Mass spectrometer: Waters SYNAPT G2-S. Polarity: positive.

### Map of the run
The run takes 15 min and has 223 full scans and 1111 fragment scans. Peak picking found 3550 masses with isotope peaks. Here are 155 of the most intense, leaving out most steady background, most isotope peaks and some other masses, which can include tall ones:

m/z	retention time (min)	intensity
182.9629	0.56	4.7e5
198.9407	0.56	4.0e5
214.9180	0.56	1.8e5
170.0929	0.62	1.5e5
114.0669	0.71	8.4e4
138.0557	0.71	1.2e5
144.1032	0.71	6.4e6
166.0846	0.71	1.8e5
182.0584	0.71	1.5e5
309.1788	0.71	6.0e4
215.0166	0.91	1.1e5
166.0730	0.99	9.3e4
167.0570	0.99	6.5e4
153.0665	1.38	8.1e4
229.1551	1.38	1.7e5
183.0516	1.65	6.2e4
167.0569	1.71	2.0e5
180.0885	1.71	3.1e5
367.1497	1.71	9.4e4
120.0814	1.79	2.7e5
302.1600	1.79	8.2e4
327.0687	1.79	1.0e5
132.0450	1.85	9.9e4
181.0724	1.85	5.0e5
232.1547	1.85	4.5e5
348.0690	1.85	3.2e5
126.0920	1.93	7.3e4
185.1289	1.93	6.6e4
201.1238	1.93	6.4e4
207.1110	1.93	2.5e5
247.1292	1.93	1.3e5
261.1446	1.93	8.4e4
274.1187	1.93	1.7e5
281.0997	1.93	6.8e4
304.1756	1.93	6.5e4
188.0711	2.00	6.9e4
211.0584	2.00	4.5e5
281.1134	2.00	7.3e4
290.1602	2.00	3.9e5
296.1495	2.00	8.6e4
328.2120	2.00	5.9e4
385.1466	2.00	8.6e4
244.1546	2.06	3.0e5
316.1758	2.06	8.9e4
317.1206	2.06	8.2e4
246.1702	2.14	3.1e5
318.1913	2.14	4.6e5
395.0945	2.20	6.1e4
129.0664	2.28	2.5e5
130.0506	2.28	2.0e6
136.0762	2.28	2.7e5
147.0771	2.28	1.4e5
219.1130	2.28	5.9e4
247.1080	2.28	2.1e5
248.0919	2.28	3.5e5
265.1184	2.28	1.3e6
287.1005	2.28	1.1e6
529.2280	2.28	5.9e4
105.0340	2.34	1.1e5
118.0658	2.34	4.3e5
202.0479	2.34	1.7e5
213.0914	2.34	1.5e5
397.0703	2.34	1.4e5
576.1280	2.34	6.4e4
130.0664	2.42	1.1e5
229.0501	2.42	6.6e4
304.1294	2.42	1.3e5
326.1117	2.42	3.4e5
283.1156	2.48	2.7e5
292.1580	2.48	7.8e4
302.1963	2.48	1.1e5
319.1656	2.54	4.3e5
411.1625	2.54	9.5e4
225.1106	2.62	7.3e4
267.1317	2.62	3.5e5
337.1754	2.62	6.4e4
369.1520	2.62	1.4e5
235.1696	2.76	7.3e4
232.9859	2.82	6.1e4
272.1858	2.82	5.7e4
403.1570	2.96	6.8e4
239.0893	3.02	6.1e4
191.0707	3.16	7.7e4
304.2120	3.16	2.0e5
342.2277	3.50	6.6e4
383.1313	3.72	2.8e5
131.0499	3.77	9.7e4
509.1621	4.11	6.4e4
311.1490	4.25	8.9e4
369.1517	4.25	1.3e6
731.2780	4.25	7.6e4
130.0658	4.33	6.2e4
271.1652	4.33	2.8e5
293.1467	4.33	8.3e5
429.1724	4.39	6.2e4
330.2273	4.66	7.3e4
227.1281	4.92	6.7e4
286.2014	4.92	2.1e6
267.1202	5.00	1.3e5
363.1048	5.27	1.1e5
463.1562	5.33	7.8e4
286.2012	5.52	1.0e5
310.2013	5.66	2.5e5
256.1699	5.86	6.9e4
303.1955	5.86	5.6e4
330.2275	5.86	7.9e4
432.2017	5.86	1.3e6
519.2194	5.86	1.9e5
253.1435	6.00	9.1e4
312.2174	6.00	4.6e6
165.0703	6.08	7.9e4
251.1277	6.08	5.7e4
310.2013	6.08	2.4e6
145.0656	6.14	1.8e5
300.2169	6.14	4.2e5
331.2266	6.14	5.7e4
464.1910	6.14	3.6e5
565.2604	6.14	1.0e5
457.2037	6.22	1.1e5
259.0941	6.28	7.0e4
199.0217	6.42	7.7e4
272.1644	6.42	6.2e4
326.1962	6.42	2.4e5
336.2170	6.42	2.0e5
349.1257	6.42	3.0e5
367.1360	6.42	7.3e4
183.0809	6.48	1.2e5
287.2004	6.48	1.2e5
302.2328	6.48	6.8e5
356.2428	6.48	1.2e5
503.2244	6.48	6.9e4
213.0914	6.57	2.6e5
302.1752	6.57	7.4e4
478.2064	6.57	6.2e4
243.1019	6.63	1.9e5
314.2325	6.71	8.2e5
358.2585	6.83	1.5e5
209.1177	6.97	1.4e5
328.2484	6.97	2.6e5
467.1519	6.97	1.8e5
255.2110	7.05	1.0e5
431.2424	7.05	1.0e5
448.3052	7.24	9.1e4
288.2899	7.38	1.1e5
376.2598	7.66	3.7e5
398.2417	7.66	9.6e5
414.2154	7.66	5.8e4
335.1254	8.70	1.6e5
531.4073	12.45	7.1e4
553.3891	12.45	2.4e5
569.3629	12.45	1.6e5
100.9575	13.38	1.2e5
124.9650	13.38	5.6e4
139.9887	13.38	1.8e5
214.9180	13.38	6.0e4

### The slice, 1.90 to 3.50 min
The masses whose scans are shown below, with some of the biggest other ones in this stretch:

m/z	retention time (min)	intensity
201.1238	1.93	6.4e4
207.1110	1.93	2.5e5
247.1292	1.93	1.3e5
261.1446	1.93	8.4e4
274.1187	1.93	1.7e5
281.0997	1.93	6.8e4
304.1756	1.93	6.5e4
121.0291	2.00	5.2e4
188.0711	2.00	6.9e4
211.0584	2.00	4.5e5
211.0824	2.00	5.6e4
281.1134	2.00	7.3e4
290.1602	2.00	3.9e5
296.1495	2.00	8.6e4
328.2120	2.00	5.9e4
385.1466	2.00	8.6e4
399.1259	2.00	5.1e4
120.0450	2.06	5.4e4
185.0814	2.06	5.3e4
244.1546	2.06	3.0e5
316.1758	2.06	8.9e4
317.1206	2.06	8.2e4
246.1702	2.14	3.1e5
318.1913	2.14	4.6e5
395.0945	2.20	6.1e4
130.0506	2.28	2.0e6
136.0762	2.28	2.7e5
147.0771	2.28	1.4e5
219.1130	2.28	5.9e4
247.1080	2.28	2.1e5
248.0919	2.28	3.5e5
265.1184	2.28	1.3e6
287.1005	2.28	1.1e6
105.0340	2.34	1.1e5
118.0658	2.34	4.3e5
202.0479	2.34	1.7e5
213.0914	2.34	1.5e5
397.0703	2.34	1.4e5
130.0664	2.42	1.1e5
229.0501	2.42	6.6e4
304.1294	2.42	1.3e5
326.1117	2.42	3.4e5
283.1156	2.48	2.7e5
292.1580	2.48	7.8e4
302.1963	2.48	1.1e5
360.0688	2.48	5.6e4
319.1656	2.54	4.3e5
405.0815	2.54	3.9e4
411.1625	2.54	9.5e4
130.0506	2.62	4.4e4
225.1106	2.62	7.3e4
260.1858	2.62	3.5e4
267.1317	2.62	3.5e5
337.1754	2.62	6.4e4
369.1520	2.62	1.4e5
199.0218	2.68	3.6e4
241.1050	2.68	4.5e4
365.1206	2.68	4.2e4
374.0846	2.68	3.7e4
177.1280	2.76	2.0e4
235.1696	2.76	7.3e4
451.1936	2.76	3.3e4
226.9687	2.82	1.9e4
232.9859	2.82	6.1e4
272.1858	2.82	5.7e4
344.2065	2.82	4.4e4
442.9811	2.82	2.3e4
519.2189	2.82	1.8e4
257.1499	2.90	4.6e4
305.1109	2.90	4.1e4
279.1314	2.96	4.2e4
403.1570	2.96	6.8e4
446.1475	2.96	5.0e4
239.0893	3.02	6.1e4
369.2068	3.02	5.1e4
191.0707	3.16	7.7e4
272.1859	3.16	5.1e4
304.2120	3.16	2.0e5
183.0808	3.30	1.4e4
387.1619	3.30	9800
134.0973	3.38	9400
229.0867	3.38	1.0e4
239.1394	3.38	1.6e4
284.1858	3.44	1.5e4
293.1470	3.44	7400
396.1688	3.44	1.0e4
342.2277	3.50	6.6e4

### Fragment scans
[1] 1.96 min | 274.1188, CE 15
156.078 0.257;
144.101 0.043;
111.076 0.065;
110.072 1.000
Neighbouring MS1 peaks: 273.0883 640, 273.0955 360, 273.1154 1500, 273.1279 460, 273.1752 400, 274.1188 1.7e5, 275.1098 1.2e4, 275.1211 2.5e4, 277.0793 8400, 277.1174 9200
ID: Ion C14H16N3O3+, likely [M+H]+ of C14H15N3O3; structure open. Confidence 0.92. Likely class: Carboxylic acids and derivatives.
Chance of each structure for C14H15N3O3 [M+H]+:
46% O=C(Cc1ccccc1)NC(Cc1cnc[nH]1)C(=O)O
54% other
Assigned peaks:
110.072 C5H8N3+
156.078 C6H10N3O2+

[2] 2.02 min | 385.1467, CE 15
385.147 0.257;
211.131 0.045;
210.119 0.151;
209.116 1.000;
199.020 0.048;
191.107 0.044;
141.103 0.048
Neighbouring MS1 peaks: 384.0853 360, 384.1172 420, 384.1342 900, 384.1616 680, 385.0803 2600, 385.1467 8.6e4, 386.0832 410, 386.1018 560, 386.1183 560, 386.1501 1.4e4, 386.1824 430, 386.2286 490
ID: Ion C16H26NaO9+, likely [M+Na]+ of C16H26O9; structure open. Confidence 0.94.
Assigned peaks:
191.107 C12H15O2+
199.020 C6H8NaO6+
209.116 C10H18NaO3+
211.131 C10H20NaO3+
385.147 C16H26NaO9+ precursor

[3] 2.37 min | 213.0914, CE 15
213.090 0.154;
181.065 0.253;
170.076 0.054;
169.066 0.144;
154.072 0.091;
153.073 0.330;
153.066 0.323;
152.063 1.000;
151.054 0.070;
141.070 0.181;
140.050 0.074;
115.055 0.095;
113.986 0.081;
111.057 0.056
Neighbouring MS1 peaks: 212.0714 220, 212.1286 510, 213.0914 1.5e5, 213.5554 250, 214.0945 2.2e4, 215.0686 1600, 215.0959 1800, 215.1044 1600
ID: Composition C14H13O2+; not identified further. Confidence 1.00.
Chance of each structure for C14H14O3 [M+H-H2O]+:
21% Kawain, COC1=CC(=O)OC(C=Cc2ccccc2)C1
79% other
Assigned peaks:
115.055 C9H7+ (loss of C5H6O2)
141.070 C11H9+ (loss of C3H4O2)
151.054 C12H7+ (loss of C2H6O2)
169.066 C12H9O+ (loss of C2H4O)
181.065 C13H9O+ (loss of CH4O)
213.090 C14H13O2+ precursor

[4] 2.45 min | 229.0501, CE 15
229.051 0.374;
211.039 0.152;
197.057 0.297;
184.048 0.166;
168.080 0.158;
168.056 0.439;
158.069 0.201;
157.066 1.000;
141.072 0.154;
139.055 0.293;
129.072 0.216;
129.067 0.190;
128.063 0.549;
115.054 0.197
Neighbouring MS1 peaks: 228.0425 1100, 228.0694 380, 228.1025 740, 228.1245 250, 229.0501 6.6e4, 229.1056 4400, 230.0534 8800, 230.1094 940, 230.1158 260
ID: Composition C13H9O4+; not identified further. Confidence 0.98.
Chance of each structure for C13H8O4 [M+H]+:
10% Urolithin, O=c1oc2cc(O)ccc2c2ccc(O)cc12
6% 1,3-dihydroxy-6H-benzo[c]chromen-6-one, O=c1oc2cc(O)cc(O)c2c2ccccc12
84% other
Assigned peaks:
115.054 C9H7+
139.055 C11H7+ (loss of C2H2O4)
157.066 C11H9O+ (loss of C2O3)
211.039 C13H7O3+ (loss of H2O)
229.051 C13H9O4+ precursor

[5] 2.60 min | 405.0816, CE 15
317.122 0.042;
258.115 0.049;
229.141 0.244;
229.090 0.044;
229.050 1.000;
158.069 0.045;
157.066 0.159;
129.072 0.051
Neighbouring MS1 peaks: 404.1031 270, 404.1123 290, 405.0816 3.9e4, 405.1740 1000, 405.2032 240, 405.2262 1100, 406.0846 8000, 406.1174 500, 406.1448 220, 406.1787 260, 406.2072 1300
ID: Best ion formula, uncertain: C19H17O10+. Confidence 0.61.
Chance of each structure for C19H16O10 [M+H]+:
10% O=C(O)C1OC(Oc2ccc3c(c2)oc(=O)c2cc(O)ccc23)C(O)C(O)C1O
6% Euxanthic acid, O=C(O)C1OC(Oc2ccc3oc4cccc(O)c4c(=O)c3c2)C(O)C(O)C1O
4% O=C(O)C1OC(Oc2ccc3c(=O)oc4cc(O)ccc4c3c2)C(O)C(O)C1O
4% O=C(O)C1OC(Oc2ccc3c(c2)oc(=O)c2ccc(O)cc23)C(O)C(O)C1O
3% urolithin A 8-O-glucuronide, O=C(O)C1OC(Oc2ccc3c(c2)c(=O)oc2cc(O)ccc23)C(O)C(O)C1O
73% other
Assigned peaks:
157.066 C11H9O+
229.050 C13H9O4+

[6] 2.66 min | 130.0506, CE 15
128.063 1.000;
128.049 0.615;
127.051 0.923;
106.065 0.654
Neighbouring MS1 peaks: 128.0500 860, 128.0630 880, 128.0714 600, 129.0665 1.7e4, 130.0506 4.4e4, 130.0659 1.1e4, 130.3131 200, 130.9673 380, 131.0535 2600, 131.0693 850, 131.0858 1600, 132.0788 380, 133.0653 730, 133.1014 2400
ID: Best ion formula, uncertain: C5H8NO3+.

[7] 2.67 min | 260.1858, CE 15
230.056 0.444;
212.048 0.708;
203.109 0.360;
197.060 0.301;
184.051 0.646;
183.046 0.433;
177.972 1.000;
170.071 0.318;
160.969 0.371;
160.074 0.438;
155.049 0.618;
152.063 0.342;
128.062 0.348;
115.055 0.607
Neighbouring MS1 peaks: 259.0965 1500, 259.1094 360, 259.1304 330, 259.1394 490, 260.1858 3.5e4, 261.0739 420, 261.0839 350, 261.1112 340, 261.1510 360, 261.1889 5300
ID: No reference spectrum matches. Formula: undetermined.

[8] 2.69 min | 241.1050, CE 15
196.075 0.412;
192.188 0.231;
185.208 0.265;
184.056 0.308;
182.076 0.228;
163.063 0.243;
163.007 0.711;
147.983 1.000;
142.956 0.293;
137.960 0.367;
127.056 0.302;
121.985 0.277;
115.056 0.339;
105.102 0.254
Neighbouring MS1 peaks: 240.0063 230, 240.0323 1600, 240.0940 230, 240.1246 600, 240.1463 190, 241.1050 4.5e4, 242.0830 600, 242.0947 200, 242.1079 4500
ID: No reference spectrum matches. Formula: undetermined. By mass alone: 115.056 C9H7+, 105.102 C4H13N2O+.

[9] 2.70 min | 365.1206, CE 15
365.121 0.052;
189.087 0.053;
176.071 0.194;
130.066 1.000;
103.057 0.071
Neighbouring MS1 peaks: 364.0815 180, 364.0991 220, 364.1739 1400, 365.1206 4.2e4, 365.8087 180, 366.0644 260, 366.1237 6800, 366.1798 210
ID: Best ion formula, uncertain: C16H22NaO8+. This spectrum alone may not be enough to confirm it. Much of the strong signal is not assigned to this ion.

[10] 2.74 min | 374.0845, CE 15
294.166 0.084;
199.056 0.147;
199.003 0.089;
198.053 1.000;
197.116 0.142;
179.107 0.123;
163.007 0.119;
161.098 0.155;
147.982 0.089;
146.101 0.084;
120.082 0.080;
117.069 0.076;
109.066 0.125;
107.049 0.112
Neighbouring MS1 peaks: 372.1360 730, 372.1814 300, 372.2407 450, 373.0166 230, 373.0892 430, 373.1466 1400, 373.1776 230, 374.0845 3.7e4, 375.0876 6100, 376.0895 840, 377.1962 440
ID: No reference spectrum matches. Formula: undetermined. Precursor loses C6H8O6 to 198.053. By mass alone: 120.082 C8H10N+, 109.066 C7H9O+.

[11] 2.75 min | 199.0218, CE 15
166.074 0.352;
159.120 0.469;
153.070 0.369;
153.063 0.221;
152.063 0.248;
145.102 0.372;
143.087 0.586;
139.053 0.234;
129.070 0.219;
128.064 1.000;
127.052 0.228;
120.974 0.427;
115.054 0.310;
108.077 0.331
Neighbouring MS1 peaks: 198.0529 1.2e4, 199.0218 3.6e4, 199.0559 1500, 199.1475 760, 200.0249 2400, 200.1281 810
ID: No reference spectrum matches. Formula: undetermined. Precursor loses C6H6 to 120.974.

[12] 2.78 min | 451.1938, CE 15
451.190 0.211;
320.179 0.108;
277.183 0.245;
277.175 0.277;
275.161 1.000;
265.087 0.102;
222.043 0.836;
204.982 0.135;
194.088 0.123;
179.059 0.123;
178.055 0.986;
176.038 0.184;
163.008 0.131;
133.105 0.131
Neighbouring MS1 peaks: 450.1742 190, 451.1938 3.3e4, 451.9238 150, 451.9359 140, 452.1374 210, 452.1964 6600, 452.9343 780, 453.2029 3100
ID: Composition C21H32NaO9+; not identified further. This scan alone may not settle the call.

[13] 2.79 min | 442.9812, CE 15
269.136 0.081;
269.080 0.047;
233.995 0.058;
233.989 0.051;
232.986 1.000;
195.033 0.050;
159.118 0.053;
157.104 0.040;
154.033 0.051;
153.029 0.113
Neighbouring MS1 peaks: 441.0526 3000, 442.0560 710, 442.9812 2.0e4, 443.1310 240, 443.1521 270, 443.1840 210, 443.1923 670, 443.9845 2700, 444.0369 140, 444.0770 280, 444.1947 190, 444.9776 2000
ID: Reads as inorganic or metal-containing ion. This scan alone may not settle the call. Confidence 0.78.

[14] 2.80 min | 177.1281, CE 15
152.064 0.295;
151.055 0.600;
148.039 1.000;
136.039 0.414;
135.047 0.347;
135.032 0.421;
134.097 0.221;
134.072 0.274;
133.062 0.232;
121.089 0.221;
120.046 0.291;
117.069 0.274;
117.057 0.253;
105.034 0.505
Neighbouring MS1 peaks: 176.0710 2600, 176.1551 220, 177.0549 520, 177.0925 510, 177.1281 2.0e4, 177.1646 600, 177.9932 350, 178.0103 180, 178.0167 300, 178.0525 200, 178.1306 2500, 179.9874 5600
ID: Best ion formula, uncertain: C12H17O+. May be an in-source fragment. Much of the strong signal is not assigned to this ion.

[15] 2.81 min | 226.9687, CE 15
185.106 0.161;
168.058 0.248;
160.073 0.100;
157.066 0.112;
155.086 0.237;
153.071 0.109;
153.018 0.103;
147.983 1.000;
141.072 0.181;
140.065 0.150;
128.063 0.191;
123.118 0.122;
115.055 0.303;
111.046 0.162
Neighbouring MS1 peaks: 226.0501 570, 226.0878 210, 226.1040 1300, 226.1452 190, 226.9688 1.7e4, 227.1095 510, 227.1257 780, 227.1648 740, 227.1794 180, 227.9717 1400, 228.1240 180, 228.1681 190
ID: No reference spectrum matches. Formula: undetermined.

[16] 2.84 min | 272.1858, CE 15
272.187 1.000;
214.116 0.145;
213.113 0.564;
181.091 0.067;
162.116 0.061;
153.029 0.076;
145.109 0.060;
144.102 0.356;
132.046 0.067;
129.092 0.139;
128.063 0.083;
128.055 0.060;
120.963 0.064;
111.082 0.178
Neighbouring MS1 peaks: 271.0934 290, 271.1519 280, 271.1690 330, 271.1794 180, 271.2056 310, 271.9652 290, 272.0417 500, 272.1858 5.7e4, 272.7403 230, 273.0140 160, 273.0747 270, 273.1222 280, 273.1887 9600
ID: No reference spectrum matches. Ranked ion formulas (unconfirmed): C14H26NO4+ 0.52. If C14H26NO4+: assigned product ions: 213.113 C11H17O4+, 144.102 C7H14NO2+, 129.092 C7H13O2+, 111.082 C7H11O+. Precursor loses C3H9N to 213.113.

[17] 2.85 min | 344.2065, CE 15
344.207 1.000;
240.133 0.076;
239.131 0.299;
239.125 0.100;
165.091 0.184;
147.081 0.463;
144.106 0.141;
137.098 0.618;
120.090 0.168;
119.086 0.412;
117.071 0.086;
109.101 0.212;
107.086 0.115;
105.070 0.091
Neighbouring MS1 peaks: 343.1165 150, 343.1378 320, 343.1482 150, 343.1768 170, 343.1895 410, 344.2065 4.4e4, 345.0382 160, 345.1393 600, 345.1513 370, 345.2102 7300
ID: Composition C17H30NO6+; not identified further. Confidence 0.96. Likely class: Fatty Acyls. This scan alone may not settle the call.
Assigned peaks:
105.070 C8H9+
107.086 C8H11+
109.101 C8H13+
117.071 C9H9+
119.086 C9H11+
147.081 C10H11O+
165.091 C10H13O2+
344.207 C17H30NO6+ precursor

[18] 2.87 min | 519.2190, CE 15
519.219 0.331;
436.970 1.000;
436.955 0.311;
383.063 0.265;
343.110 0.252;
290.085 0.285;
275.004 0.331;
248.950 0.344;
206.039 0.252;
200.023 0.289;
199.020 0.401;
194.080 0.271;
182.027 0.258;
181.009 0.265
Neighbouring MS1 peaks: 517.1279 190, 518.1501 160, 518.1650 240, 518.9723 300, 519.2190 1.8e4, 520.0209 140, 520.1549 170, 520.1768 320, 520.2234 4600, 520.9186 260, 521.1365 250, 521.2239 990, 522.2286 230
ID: Best ion formula, uncertain: C25H36NaO10+. This scan alone may not settle the call. Much of the strong signal is not assigned to this ion.

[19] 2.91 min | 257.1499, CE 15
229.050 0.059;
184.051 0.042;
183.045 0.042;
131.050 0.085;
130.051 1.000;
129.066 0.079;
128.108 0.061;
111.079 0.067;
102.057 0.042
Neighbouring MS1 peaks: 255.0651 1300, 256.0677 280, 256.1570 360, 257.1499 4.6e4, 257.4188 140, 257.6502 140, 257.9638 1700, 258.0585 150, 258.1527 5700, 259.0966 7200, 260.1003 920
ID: Ion C12H21N2O4+, likely [M+H]+ of C12H20N2O4; structure open. Confidence 0.90.
Chance of each structure for C12H20N2O4 [M+H]+:
8% C=CCCCCC(=O)NC(CCC(N)=O)C(=O)O (in silico)
3% N(2)-[(2E)-3-methylhex-2-enoyl]-glutamine, CCCC(C)=CC(=O)NC(CCC(N)=O)C(=O)O
89% other
Assigned peaks:
111.079 C7H11O+
128.108 C7H14NO+
129.066 C5H9N2O2+
130.051 C5H8NO3+
131.050 C9H7O+

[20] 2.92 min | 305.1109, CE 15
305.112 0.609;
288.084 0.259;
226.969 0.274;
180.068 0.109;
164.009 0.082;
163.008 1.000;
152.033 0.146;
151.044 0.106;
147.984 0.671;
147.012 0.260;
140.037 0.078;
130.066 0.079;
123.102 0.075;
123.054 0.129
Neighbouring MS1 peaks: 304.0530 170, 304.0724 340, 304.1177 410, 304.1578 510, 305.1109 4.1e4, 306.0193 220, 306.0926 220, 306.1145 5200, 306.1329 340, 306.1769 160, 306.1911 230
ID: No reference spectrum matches. Formula: undetermined. Precursor loses NH3 to 288.084. By mass alone: 130.066 C9H8N+.

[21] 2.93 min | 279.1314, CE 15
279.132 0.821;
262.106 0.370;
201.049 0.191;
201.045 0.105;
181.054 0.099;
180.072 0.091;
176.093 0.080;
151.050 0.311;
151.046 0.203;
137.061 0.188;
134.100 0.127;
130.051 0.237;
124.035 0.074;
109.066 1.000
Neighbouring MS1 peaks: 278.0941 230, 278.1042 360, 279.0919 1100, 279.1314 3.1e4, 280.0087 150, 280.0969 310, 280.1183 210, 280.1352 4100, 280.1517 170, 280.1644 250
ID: Appears at about the same time as scan 19, and together they fit one molecule, C12H20N2O4, as [M+H]+ there and [M+Na]+ here. That would make the ion C12H20N2NaO4+.
Chance of each structure for C12H20N2O4 [M+Na]+:
12% C=CCCCCC(=O)NC(CCC(N)=O)C(=O)O (in silico)
4% N(2)-[(2E)-3-methylhex-2-enoyl]-glutamine, CCCC(C)=CC(=O)NC(CCC(N)=O)C(=O)O
84% other
Assigned peaks:
109.066 C7H9O+
130.051 C5H8NO3+
137.061 C8H9O2+
151.050 C7H7N2O2+
176.093 C7H14NO4+
262.106 C12H17NNaO4+ (loss of NH3)
279.132 C12H20N2NaO4+ precursor

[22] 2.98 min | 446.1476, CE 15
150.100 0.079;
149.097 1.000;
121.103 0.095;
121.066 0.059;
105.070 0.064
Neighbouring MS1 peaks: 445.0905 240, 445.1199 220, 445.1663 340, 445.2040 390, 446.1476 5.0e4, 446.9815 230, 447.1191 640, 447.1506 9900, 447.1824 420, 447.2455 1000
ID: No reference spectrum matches. Ranked ion formulas (unconfirmed): C21H25N3O6P+ 0.11. By mass alone: 121.103 C9H13+, 105.070 C8H9+.

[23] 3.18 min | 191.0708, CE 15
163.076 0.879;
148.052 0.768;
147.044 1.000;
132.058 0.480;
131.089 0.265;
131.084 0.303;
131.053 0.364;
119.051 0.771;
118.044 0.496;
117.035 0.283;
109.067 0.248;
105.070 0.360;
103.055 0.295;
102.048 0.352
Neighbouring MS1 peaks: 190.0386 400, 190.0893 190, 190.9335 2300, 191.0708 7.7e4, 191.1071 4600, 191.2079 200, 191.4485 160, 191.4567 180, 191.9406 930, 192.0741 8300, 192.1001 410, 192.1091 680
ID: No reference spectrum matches. Formula: undetermined. Precursor loses CO to 163.076, C3H2O3 to 105.070. By mass alone: 105.070 C8H9+, 103.055 C8H7+.

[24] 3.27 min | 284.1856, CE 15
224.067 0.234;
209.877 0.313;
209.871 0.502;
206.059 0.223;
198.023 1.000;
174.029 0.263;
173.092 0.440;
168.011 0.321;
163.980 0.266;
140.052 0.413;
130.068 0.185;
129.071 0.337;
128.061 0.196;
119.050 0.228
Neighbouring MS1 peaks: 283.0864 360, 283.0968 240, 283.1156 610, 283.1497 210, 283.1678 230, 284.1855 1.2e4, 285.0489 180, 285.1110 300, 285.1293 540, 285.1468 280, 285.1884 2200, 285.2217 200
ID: Best ion formula, uncertain: C15H26NO4+. This scan alone may not settle the call. Much of the strong signal is not assigned to this ion.

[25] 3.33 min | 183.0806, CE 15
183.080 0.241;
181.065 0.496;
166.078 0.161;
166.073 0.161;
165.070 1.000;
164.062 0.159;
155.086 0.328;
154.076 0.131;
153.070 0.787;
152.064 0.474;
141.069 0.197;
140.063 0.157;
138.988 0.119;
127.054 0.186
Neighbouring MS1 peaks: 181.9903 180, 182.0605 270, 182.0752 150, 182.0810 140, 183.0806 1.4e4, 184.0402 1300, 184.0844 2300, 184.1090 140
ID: Composition C13H11O+; not identified further. Confidence 1.00.
Assigned peaks:
127.054 C10H7+ (loss of C3H4O)
141.069 C11H9+ (loss of C2H2O)
153.070 C12H9+ (loss of CH2O)
155.086 C12H11+ (loss of CO)
165.070 C13H9+ (loss of H2O)
183.080 C13H11O+ precursor

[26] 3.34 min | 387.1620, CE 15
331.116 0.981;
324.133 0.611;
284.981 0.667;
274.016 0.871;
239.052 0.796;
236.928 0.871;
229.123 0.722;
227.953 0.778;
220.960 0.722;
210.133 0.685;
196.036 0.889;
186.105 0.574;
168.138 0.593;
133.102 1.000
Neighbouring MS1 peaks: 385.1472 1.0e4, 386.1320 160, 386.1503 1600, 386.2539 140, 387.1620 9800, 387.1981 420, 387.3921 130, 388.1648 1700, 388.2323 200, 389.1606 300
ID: Composition C16H28NaO9+; not identified further. This scan alone may not settle the call. Much of the strong signal is not assigned to this ion.

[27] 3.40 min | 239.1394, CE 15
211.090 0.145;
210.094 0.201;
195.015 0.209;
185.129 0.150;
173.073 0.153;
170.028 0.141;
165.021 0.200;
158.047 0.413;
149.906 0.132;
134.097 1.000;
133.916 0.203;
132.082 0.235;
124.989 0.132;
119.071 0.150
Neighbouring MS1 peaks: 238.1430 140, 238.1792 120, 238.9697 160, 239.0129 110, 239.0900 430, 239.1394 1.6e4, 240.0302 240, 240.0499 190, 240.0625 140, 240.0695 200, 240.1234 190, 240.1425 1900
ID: Composition C12H19N2O3+; not identified further. This scan alone may not settle the call.

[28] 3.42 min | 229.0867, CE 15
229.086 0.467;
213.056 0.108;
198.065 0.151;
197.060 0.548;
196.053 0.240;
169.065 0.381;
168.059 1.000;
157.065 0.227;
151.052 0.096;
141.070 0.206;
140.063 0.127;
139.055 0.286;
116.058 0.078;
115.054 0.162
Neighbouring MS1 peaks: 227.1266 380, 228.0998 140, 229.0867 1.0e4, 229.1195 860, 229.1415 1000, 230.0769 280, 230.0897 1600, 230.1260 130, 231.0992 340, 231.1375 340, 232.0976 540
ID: Composition C14H13O3+; not identified further. Confidence 1.00.
Assigned peaks:
115.054 C9H7+
139.055 C11H7+ (loss of C3H6O3)
141.070 C11H9+ (loss of C3H4O3)
157.065 C11H9O+ (loss of C3H4O2)
197.060 C13H9O2+ (loss of CH4O)
213.056 C13H9O3+ (loss of CH4)

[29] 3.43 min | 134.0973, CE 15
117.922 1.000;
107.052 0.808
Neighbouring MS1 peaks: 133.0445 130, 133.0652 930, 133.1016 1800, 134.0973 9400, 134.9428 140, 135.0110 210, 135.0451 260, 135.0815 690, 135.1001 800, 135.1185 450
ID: Composition C9H12N+; not identified further. This scan alone may not settle the call. Much of the strong signal is not assigned to this ion.

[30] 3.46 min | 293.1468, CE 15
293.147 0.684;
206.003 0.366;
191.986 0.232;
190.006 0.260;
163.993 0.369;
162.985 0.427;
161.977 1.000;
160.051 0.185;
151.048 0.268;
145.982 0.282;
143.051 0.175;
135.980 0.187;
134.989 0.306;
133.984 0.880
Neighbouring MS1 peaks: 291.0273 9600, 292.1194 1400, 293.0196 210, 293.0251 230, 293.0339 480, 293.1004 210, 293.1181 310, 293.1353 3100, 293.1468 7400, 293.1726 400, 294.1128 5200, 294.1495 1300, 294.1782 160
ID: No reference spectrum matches. Formula: undetermined.

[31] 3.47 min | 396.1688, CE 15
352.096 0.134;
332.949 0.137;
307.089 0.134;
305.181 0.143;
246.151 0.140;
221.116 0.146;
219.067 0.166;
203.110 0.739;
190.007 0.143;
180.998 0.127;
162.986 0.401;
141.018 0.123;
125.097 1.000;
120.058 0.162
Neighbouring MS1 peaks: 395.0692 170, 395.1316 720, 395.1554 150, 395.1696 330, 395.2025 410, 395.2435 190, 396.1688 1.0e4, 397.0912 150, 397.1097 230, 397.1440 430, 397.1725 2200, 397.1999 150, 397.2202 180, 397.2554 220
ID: Best ion formula, uncertain: C16H30NO8S+. This scan alone may not settle the call. Confidence 0.76.
Assigned peaks:
125.097 C8H13O+
141.018 C6H5O4+
180.998 C4H5O8+
203.110 C10H19O2S+
219.067 C9H15O4S+
221.116 C13H17O3+
305.181 C15H29O4S+ (loss of CHNO4)

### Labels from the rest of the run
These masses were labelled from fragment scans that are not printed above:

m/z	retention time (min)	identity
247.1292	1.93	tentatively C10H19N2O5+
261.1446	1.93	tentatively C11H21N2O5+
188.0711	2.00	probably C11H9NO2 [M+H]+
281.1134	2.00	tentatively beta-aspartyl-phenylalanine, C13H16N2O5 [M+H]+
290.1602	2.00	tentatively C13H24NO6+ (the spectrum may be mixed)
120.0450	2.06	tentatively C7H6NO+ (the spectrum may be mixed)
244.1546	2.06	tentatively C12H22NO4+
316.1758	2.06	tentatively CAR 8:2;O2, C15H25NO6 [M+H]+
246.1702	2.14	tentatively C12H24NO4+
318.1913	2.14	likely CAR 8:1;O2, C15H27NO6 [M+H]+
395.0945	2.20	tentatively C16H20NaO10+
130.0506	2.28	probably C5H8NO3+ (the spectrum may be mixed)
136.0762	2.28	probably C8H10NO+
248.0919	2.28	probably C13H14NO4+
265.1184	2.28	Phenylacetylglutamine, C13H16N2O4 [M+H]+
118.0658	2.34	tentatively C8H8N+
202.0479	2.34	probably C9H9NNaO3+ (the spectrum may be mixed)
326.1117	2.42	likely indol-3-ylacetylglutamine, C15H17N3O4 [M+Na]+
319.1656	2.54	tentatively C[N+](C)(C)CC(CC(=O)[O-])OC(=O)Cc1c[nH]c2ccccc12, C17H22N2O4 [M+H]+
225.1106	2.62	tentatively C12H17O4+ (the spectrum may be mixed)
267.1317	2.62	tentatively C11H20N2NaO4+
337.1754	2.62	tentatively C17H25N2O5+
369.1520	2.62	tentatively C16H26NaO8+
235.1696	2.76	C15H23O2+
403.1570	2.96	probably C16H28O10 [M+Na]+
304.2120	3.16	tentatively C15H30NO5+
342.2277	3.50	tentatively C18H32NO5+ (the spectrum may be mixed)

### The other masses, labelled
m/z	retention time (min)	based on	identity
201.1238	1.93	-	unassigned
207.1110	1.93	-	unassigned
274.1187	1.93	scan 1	probably C14H15N3O3 [M+H]+
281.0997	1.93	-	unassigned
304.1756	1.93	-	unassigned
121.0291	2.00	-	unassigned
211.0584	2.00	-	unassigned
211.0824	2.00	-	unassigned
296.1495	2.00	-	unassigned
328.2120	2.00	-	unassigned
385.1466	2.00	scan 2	probably C16H26O9 [M+Na]+
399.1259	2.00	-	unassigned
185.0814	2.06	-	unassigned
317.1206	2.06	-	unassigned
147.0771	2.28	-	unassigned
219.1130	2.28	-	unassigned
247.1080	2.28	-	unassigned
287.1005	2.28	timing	probably [M+Na]+ of the molecule that gives 265.1184 (Phenylacetylglutamine)
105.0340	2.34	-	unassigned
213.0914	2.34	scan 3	C14H13O2+
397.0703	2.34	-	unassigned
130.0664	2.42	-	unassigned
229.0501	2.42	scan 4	C13H9O4+
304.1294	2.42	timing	probably [M+H]+ of the molecule that gives 326.1117 (likely indol-3-ylacetylglutamine)
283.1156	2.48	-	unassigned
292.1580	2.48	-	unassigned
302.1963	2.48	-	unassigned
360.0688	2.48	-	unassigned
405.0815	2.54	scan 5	tentatively C19H17O10+
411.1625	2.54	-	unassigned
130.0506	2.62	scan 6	tentatively C5H8NO3+
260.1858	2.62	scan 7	unassigned
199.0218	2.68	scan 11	unassigned
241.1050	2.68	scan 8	unassigned
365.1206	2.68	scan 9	tentatively C16H22NaO8+ (the spectrum may be mixed)
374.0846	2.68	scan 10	unassigned
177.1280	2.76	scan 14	tentatively C12H17O+ (the spectrum may be mixed)
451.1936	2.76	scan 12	probably C21H32NaO9+
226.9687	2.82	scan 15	unassigned
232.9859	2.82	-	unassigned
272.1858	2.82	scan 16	unassigned
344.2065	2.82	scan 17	probably C17H30NO6+
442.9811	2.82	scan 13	probably an inorganic or metal-containing ion
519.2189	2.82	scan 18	tentatively C25H36NaO10+ (the spectrum may be mixed)
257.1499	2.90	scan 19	probably C12H20N2O4 [M+H]+
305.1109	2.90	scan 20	unassigned
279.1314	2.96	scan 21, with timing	probably [M+Na]+ of the molecule that gives 257.1499 (C12H20N2O4)
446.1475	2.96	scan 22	unassigned
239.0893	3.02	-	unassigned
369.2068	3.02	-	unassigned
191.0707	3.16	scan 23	unassigned
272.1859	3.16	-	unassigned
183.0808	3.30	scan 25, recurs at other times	C13H11O+ (perhaps background, or a peak's tail)
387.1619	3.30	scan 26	probably C16H28NaO9+ (the spectrum may be mixed)
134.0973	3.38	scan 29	probably C9H12N+ (the spectrum may be mixed)
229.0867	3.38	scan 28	C14H13O3+
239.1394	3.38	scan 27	probably C12H19N2O3+
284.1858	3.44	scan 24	tentatively C15H26NO4+ (the spectrum may be mixed)
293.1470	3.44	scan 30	unassigned
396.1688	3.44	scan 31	tentatively C16H30NO8S+

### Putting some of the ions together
- At 2.28 min, 2 masses probably come from one molecule, Phenylacetylglutamine (C13H16N2O4): 265.1184 [M+H]+ and 287.1005 [M+Na]+.
- At 2.42 min, 2 masses probably come from one molecule, likely indol-3-ylacetylglutamine (C15H17N3O4): 326.1117 [M+Na]+ and 304.1294 [M+H]+.
- At 2.90 min, 2 masses probably come from one molecule, C12H20N2O4: 257.1499 [M+H]+ and 279.1314 [M+Na]+.